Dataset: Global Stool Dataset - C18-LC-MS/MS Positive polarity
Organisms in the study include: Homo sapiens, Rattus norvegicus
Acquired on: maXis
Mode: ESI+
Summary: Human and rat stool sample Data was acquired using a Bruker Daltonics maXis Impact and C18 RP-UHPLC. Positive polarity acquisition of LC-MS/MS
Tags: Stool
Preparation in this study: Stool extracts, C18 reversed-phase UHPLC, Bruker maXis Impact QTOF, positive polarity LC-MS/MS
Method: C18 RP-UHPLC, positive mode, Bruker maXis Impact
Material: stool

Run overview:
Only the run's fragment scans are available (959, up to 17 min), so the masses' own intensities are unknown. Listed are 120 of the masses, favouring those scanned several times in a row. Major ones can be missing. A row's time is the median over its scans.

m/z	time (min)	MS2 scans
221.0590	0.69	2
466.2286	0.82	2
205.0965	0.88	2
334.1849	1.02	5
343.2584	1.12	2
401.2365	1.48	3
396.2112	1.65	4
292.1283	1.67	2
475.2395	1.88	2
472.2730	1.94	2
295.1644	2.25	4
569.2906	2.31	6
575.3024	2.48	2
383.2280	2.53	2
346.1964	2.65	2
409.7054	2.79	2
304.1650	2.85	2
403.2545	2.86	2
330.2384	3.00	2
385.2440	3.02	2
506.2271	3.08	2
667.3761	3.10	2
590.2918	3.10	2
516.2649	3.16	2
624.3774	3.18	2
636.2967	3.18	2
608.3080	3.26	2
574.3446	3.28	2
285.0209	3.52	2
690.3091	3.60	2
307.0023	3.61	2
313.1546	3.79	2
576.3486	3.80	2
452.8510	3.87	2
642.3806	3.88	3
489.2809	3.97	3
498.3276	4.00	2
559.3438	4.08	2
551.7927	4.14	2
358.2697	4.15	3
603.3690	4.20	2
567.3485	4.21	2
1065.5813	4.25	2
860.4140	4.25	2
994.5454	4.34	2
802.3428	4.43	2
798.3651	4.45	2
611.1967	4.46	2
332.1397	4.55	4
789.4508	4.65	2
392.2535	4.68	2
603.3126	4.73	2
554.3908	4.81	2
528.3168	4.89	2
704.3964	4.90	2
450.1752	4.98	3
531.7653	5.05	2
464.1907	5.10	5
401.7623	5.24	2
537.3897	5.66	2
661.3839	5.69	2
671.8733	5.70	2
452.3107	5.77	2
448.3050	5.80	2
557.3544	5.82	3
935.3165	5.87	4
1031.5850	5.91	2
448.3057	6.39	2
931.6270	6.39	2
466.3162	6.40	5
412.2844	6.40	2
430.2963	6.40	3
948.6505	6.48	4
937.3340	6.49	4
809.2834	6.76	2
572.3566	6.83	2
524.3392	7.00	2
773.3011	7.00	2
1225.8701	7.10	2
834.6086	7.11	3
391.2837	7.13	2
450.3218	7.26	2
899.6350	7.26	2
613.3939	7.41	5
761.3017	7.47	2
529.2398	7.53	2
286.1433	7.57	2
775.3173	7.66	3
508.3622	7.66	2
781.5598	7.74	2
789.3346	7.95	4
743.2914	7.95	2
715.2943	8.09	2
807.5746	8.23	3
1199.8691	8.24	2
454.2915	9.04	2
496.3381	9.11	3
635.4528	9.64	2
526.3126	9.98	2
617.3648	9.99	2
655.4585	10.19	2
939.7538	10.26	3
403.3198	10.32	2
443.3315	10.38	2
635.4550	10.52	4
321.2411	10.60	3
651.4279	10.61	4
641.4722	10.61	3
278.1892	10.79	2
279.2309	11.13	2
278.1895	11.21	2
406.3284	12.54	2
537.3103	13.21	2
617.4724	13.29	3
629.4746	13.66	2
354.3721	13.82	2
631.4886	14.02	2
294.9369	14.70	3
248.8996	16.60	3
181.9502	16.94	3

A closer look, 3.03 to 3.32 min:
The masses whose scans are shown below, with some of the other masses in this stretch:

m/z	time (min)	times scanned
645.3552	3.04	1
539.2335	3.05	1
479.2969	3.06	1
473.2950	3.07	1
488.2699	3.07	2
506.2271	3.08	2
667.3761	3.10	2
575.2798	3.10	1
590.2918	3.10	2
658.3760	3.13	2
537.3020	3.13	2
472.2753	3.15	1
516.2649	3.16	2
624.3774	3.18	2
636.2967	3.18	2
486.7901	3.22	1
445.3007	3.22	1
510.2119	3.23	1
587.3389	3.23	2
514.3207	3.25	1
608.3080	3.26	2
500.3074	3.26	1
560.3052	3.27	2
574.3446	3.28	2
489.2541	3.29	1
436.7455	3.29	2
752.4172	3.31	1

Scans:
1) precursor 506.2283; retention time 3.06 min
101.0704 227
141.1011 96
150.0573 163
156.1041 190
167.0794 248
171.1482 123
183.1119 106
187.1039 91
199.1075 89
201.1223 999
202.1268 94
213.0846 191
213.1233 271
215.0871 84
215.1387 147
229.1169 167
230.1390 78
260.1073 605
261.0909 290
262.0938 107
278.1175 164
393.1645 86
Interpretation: Low-mass fragments fit 101.0704 C4H9N2O+. No formula scored well. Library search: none.

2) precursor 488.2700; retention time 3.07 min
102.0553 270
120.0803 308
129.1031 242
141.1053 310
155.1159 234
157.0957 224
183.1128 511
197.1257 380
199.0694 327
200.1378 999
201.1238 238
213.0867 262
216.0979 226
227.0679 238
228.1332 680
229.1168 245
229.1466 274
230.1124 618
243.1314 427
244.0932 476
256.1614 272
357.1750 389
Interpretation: Likely formula C21H37N5O8 ([M+H]+, ion C21H38N5O8+). This scan alone may not settle the call. (p = 0.77).
Peak assignments:
102.0553: C4H8NO2+
120.0803: C8H10N+
129.1031: C6H13N2O+
183.1128: C9H15N2O2+
197.1257: C8H15N5O+•
200.1378: C9H18N3O2+
201.1238: C9H17N2O3+
213.0867: C9H13N2O4+
216.0979: C8H14N3O4+
227.0679: C12H9N3O2+•
228.1332: C10H18N3O3+
229.1168: C10H17N2O4+
229.1466: C15H19NO+•
230.1124: C9H16N3O4+
243.1314: C9H17N5O3+•
244.0932: C9H14N3O5+
256.1614: C7H22N5O5+
357.1750: C15H25N4O6+

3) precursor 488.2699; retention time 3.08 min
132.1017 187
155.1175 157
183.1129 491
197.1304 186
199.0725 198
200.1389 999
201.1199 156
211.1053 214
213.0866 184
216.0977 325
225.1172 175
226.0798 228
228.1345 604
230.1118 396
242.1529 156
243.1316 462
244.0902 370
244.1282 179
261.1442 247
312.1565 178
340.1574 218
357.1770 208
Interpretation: Ion formula probably C21H38N5O8+. This scan alone may not settle the call. (p = 0.72).
Peak assignments:
132.1017: C6H14NO2+
155.1175: C8H15N2O+
183.1129: C9H15N2O2+
199.0725: C11H9N3O+•
200.1389: C9H18N3O2+
213.0866: C9H13N2O4+
216.0977: C8H14N3O4+
225.1172: C6H17N4O5+
228.1345: C10H18N3O3+
230.1118: C9H16N3O4+
242.1529: C16H20NO+
244.1282: C10H18N3O4+
261.1442: C11H21N2O5+
357.1770: C15H25N4O6+

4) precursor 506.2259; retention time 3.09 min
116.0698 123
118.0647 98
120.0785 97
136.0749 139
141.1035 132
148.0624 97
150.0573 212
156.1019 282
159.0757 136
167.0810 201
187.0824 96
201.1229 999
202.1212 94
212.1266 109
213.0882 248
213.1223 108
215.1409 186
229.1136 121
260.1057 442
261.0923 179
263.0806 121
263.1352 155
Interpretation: Low-mass fragments fit 159.0757 C6H11N2O3+, 118.0647 C8H8N+, 116.0698 C5H10NO2+. No formula scored well. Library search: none.

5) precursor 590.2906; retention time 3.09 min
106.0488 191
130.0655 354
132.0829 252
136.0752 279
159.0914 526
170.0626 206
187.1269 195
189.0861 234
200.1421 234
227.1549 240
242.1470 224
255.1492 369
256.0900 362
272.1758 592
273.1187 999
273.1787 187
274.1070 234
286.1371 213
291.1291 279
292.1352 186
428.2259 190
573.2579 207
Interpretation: Low-mass fragments fit 130.0655 C9H8N+, 106.0488 C3H8NO3+. Commonly read as 130.0655 (indole methylene), though other structures fit. No formula scored well. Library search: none.

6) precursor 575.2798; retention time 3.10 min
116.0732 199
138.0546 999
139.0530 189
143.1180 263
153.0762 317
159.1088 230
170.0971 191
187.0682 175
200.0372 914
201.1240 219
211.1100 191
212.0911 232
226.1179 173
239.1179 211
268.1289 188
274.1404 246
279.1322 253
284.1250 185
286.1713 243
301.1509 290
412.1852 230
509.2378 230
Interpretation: Low-mass fragments fit 170.0971 C12H12N+, 143.1180 C7H15N2O+. No formula scored well. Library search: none.

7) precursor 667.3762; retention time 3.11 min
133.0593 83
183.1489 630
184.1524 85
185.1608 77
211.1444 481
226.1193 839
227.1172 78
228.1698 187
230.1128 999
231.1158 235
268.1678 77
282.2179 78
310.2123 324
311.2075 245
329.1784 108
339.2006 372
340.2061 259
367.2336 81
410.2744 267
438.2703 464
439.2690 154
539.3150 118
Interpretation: No formula scored well. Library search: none.

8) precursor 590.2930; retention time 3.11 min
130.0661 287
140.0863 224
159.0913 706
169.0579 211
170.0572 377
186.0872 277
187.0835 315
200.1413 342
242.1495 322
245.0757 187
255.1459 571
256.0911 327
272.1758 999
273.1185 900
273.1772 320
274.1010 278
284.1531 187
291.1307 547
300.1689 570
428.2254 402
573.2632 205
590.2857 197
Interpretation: Ion formula probably C27H40N7O8+. (p = 0.52).
Peak assignments:
159.0913: C10H11N2+
186.0872: C7H12N3O3+
242.1495: C11H20N3O3+
256.0911: C10H14N3O5+
272.1758: C16H22N3O+
273.1185: C10H17N4O5+
284.1531: C17H20N2O2+•
300.1689: C17H22N3O2+
573.2632: C27H37N6O8+ loss of NH3
590.2857: precursor

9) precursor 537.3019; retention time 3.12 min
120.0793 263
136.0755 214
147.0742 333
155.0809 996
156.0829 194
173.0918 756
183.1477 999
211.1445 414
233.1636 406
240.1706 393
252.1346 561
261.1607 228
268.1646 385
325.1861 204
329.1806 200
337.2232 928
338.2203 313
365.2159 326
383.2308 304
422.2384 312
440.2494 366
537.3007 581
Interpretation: Ion formula probably C25H41N6O7+. (p = 0.52).
Chance of each structure for C25H40N6O7 [M+H]+:
CCC(C)C(NC(=O)C1CCCN1C(=O)CNC(=O)C1CCCN1)C(=O)NCC(=O)N1CCCC1C(=O)O, p=21%
none of these, p=79%
Peak assignments:
136.0755: C8H10NO+
155.0809: C7H11N2O2+
173.0918: C7H13N2O3+
211.1445: C11H19N2O2+
233.1636: C14H21N2O+
240.1706: C12H22N3O2+
252.1346: C12H18N3O3+
261.1607: C15H21N2O2+
268.1646: C13H22N3O3+
325.1861: C15H25N4O4+
329.1806: C14H25N4O5+
383.2308: C23H31N2O3+
422.2384: C20H32N5O5+
440.2494: C20H34N5O6+ loss of C5H7NO
537.3007: precursor

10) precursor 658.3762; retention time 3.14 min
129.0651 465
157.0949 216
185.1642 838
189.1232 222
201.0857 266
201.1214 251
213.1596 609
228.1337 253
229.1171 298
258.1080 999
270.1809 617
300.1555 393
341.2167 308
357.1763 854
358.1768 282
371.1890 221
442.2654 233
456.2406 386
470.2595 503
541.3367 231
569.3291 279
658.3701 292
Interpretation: Likely formula C29H51N7O10 ([M+H]+, ion C29H52N7O10+). (p = 0.98). Likely class: Carboxylic acids and derivatives.
Peak assignments:
129.0651: C5H9N2O2+
185.1642: C10H21N2O+
189.1232: C8H17N2O3+
201.0857: C8H13N2O4+
213.1596: C11H21N2O2+
228.1337: C10H18N3O3+
229.1171: C10H17N2O4+
270.1809: C13H24N3O3+
456.2406: C15H34N7O9+
470.2595: C21H36N5O7+
569.3291: C26H45N6O8+ loss of C3H7NO2
658.3701: precursor

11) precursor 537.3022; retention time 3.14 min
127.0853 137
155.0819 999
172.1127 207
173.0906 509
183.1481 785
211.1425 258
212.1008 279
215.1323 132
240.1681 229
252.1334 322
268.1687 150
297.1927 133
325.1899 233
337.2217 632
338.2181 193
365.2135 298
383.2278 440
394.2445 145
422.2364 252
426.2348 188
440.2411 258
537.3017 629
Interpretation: [M+H]+ of C25H40N6O7; a weak lead is CCC(C)C(NC(=O)C1CCCN1C(=O)CNC(=O)C1CCCN1)C(=O)NCC(=O)N1CCCC1C(=O)O or something close to it. (p = 0.52). Likely class: Polypeptides.
Chance of each structure for C25H40N6O7 [M+H]+:
CCC(C)C(NC(=O)C1CCCN1C(=O)CNC(=O)C1CCCN1)C(=O)NCC(=O)N1CCCC1C(=O)O, p=29%
CC(C)CC(NC(=O)C1CCCN1C(=O)CNC(=O)C1CCCN1)C(=O)NCC(=O)N1CCCC1C(=O)O (in silico), p=7%
none of these, p=64%
Peak assignments:
155.0819: C7H11N2O2+
172.1127: C12H14N+
183.1481: C10H19N2O+
211.1425: C11H19N2O2+
240.1681: C10H20N6O+•
252.1334: C12H18N3O3+
268.1687: C18H22NO+
325.1899: C20H25N2O2+
365.2135: C13H29N6O6+
383.2278: C18H31N4O5+
394.2445: C19H32N5O4+
422.2364: C20H32N5O5+
537.3017: precursor

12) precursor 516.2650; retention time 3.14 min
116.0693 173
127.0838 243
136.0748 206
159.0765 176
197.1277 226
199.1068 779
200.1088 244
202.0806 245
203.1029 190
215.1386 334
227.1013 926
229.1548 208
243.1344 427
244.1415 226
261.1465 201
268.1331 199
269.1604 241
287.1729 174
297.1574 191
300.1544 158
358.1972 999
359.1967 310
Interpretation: Low-mass fragments fit 116.0693 C5H10NO2+. No formula scored well. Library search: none.

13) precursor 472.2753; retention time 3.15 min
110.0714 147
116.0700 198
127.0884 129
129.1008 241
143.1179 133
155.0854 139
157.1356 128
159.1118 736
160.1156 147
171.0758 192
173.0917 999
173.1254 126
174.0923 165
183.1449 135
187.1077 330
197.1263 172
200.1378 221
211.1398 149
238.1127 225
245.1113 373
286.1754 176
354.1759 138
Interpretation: Low-mass fragments fit 155.0854 C12H11+, 116.0700 C5H10NO2+. No formula scored well. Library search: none.

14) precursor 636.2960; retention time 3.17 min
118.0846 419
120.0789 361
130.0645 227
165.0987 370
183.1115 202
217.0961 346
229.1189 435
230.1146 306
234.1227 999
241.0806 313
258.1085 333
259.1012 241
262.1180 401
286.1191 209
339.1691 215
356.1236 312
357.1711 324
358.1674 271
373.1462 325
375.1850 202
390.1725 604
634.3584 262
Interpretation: Likely formula C28H41N7O10 ([M+H]+, ion C28H42N7O10+). This scan alone may not settle the call. (p = 0.77).
Chance of each structure for C28H41N7O10 [M+H]+:
CC(C)C(NC(=O)C(CCC(=O)O)NC(=O)C(CCC(N)=O)NC(=O)C(Cc1ccccc1)NC(=O)C(N)CC(N)=O)C(=O)O (in silico), p=16%
none of these, p=84%
Peak assignments:
130.0645: C9H8N+
165.0987: C4H13N4O3+
183.1115: C9H15N2O2+
217.0961: C12H13N2O2+
234.1227: C12H16N3O2+
241.0806: C10H13N2O5+
262.1180: C13H16N3O3+
286.1191: C15H16N3O3+
339.1691: C20H23N2O3+
356.1236: C18H18N3O5+

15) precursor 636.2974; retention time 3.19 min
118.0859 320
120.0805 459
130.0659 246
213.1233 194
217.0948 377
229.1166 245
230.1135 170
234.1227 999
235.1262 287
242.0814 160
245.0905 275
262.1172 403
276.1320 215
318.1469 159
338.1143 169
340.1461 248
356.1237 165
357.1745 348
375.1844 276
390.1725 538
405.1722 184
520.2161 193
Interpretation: Ion formula probably C28H42N7O10+. (p = 0.54).
Peak assignments:
118.0859: C5H12NO2+
120.0805: C8H10N+
130.0659: C9H8N+
213.1233: C10H17N2O3+
229.1166: C10H17N2O4+
234.1227: C12H16N3O2+
242.0814: C14H12NO3+
245.0905: C13H13N2O3+
262.1172: C13H16N3O3+
340.1461: C10H22N5O8+
356.1237: C18H18N3O5+

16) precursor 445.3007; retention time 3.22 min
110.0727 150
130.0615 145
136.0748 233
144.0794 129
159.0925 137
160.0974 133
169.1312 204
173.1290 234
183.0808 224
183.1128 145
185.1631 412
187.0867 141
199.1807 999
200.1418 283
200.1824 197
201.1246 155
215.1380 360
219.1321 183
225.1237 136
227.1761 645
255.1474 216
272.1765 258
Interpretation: Likely formula C21H40N4O6 ([M+H]+, ion C21H41N4O6+). This scan alone may not settle the call. (p = 0.90).
Peak assignments:
130.0615: C4H8N3O2+
136.0748: C8H10NO+
144.0794: C10H10N+
160.0974: C7H14NO3+
173.1290: C8H17N2O2+
183.0808: C13H11O+
183.1128: C9H15N2O2+
185.1631: C10H21N2O+
187.0867: C11H11N2O+
199.1807: C11H23N2O+
200.1418: C14H18N+
201.1246: C12H15N3+•
215.1380: C10H19N2O3+
219.1321: C9H19N2O4+
225.1237: C11H17N2O3+
227.1761: C12H23N2O2+
255.1474: C13H21NO4+•
272.1765: C18H24O2+•

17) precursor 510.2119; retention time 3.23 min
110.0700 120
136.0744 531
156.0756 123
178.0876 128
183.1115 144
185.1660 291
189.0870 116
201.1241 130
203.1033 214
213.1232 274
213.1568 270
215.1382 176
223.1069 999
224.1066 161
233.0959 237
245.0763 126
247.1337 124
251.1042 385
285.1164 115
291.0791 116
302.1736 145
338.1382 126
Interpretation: No formula scored well. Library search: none.

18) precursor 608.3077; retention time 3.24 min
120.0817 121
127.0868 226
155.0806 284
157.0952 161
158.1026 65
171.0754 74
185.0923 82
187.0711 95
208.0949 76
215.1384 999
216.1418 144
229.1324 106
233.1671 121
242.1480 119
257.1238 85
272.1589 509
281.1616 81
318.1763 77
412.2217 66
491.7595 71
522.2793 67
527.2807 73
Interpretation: Low-mass fragments fit 127.0868 C6H11N2O+. No formula scored well. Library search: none.

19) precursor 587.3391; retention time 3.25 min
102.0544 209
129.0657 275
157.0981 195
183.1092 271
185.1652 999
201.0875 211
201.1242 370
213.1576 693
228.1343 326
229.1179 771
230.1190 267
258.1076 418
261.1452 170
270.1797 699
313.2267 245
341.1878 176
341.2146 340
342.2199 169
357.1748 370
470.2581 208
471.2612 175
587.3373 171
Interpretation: Likely formula C26H46N6O9 ([M+H]+, ion C26H47N6O9+). (p = 0.96). Likely class: Carboxylic acids and derivatives.
Peak assignments:
102.0544: C4H8NO2+
129.0657: C5H9N2O2+
183.1092: C4H15N4O4+
185.1652: C10H21N2O+
201.1242: C9H17N2O3+
228.1343: C10H18N3O3+
258.1076: C10H16N3O5+
270.1797: C13H24N3O3+
313.2267: C20H29N2O+
357.1748: C15H25N4O6+
470.2581: C21H36N5O7+
471.2612: C25H35N4O5+
587.3373: precursor

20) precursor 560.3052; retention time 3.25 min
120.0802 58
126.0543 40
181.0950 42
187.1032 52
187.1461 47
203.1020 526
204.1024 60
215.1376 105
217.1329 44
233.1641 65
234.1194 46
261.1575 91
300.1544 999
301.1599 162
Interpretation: Likely formula C28H41N5O7 ([M+H]+, ion C28H42N5O7+). (p = 0.95). Likely class: Polypeptides.
Chance of each structure for C28H41N5O7 [M+H]+:
CCC(C)C(NC(=O)C(N)Cc1ccccc1)C(=O)N1CCCC1C(=O)N1CCCC1C(=O)NC(CO)C(=O)O (in silico), p=9%
CCC(C)C(N)C(=O)NC(Cc1ccccc1)C(=O)N1CCCC1C(=O)N1CCCC1C(=O)NC(CO)C(=O)O (in silico), p=7%
CC(C)CC(NC(=O)C(N)Cc1ccccc1)C(=O)N1CCCC1C(=O)N1CCCC1C(=O)NC(CO)C(=O)O (in silico), p=3%
none of these, p=81%
Peak assignments:
120.0802: C8H10N+
126.0543: C6H8NO2+
203.1020: C8H15N2O4+
215.1376: C10H19N2O3+
217.1329: C13H17N2O+
233.1641: C14H21N2O+
234.1194: C7H16N5O4+
300.1544: C13H22N3O5+

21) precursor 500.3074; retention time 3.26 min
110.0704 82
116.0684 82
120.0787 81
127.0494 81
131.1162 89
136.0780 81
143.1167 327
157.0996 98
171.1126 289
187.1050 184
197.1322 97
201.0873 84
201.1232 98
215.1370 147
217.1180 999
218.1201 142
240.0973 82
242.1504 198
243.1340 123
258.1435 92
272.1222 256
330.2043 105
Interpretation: Ion formula probably C23H42N5O7+. (p = 0.52).
Peak assignments:
110.0704: C5H8N3+
127.0494: C5H7N2O2+
143.1167: C7H15N2O+
157.0996: C12H13+
171.1126: C8H15N2O2+
197.1322: C15H17+
201.0873: C8H13N2O4+
201.1232: C9H17N2O3+
217.1180: C9H17N2O4+
240.0973: C10H14N3O4+
242.1504: C11H20N3O3+
243.1340: C11H19N2O4+
258.1435: C11H20N3O4+
272.1222: C11H18N3O5+
330.2043: C20H28NO3+

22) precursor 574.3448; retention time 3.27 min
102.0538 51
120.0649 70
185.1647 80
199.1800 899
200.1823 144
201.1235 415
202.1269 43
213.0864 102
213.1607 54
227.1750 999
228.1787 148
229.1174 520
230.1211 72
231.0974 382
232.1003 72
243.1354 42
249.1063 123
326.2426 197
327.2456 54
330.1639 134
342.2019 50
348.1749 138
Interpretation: Likely formula C26H47N5O9 ([M+H]+, ion C26H48N5O9+). (p = 0.97). Likely class: Polypeptides.
Peak assignments:
102.0538: C4H8NO2+
120.0649: C4H10NO3+
185.1647: C10H21N2O+
199.1800: C11H23N2O+
201.1235: C9H17N2O3+
213.0864: C9H13N2O4+
213.1607: C11H21N2O2+
227.1750: C12H23N2O2+
229.1174: C10H17N2O4+
231.0974: C9H15N2O5+
326.2426: C17H32N3O3+
330.1639: C14H24N3O6+
342.2019: C16H28N3O5+
348.1749: C14H26N3O7+

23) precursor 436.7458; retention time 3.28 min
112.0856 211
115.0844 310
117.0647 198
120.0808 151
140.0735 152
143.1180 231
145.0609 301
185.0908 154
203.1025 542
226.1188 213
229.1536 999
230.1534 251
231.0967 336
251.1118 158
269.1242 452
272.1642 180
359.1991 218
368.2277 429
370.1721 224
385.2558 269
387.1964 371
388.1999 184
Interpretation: Low-mass fragments fit 143.1180 C7H15N2O+, 120.0808 C8H10N+, 117.0647 C4H9N2O2+. Commonly read as 120.0808 (phenylalanine immonium), though other structures fit. No formula scored well. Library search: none.

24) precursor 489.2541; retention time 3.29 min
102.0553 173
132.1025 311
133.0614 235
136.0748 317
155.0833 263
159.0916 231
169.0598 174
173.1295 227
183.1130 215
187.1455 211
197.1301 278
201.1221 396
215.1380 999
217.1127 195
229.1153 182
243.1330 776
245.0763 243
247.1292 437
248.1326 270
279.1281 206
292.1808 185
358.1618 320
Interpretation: Ion formula probably C21H37N4O9+. (p = 0.56).
Peak assignments:
102.0553: C4H8NO2+
132.1025: C6H14NO2+
133.0614: C4H9N2O3+
136.0748: C8H10NO+
159.0916: C10H11N2+
169.0598: C7H9N2O3+
183.1130: C9H15N2O2+
201.1221: C9H17N2O3+
215.1380: C10H19N2O3+
229.1153: C5H17N4O6+
243.1330: C11H19N2O4+
245.0763: C9H13N2O6+
247.1292: C10H19N2O5+
279.1281: C9H19N4O6+
292.1808: C19H22N3+

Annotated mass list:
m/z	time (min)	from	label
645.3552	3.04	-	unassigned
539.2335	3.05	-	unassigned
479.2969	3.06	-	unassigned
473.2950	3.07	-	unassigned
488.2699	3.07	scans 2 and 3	probably C21H37N5O8 [M+H]+
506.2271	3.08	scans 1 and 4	unassigned
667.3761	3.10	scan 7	unassigned
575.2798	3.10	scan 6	unassigned
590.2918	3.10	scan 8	tentatively C27H40N7O8+
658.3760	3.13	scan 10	probably C29H51N7O10 [M+H]+
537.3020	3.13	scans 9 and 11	tentatively CCC(C)C(NC(=O)C1CCCN1C(=O)CNC(=O)C1CCCN1)C(=O)NCC(=O)N1CCCC1C(=O)O or an isomer, C25H40N6O7 [M+H]+
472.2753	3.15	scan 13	unassigned
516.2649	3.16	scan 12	unassigned
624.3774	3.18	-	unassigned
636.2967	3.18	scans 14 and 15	probably C28H41N7O10 [M+H]+
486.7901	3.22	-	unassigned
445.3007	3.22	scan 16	probably C21H40N4O6 [M+H]+
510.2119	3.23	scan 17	unassigned
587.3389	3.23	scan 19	probably C26H46N6O9 [M+H]+
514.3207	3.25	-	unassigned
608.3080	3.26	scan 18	unassigned
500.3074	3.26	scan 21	tentatively C23H42N5O7+
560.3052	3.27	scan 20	probably C28H41N5O7 [M+H]+
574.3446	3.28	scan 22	probably C26H47N5O9 [M+H]+
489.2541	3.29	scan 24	tentatively C21H37N4O9+
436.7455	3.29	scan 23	unassigned
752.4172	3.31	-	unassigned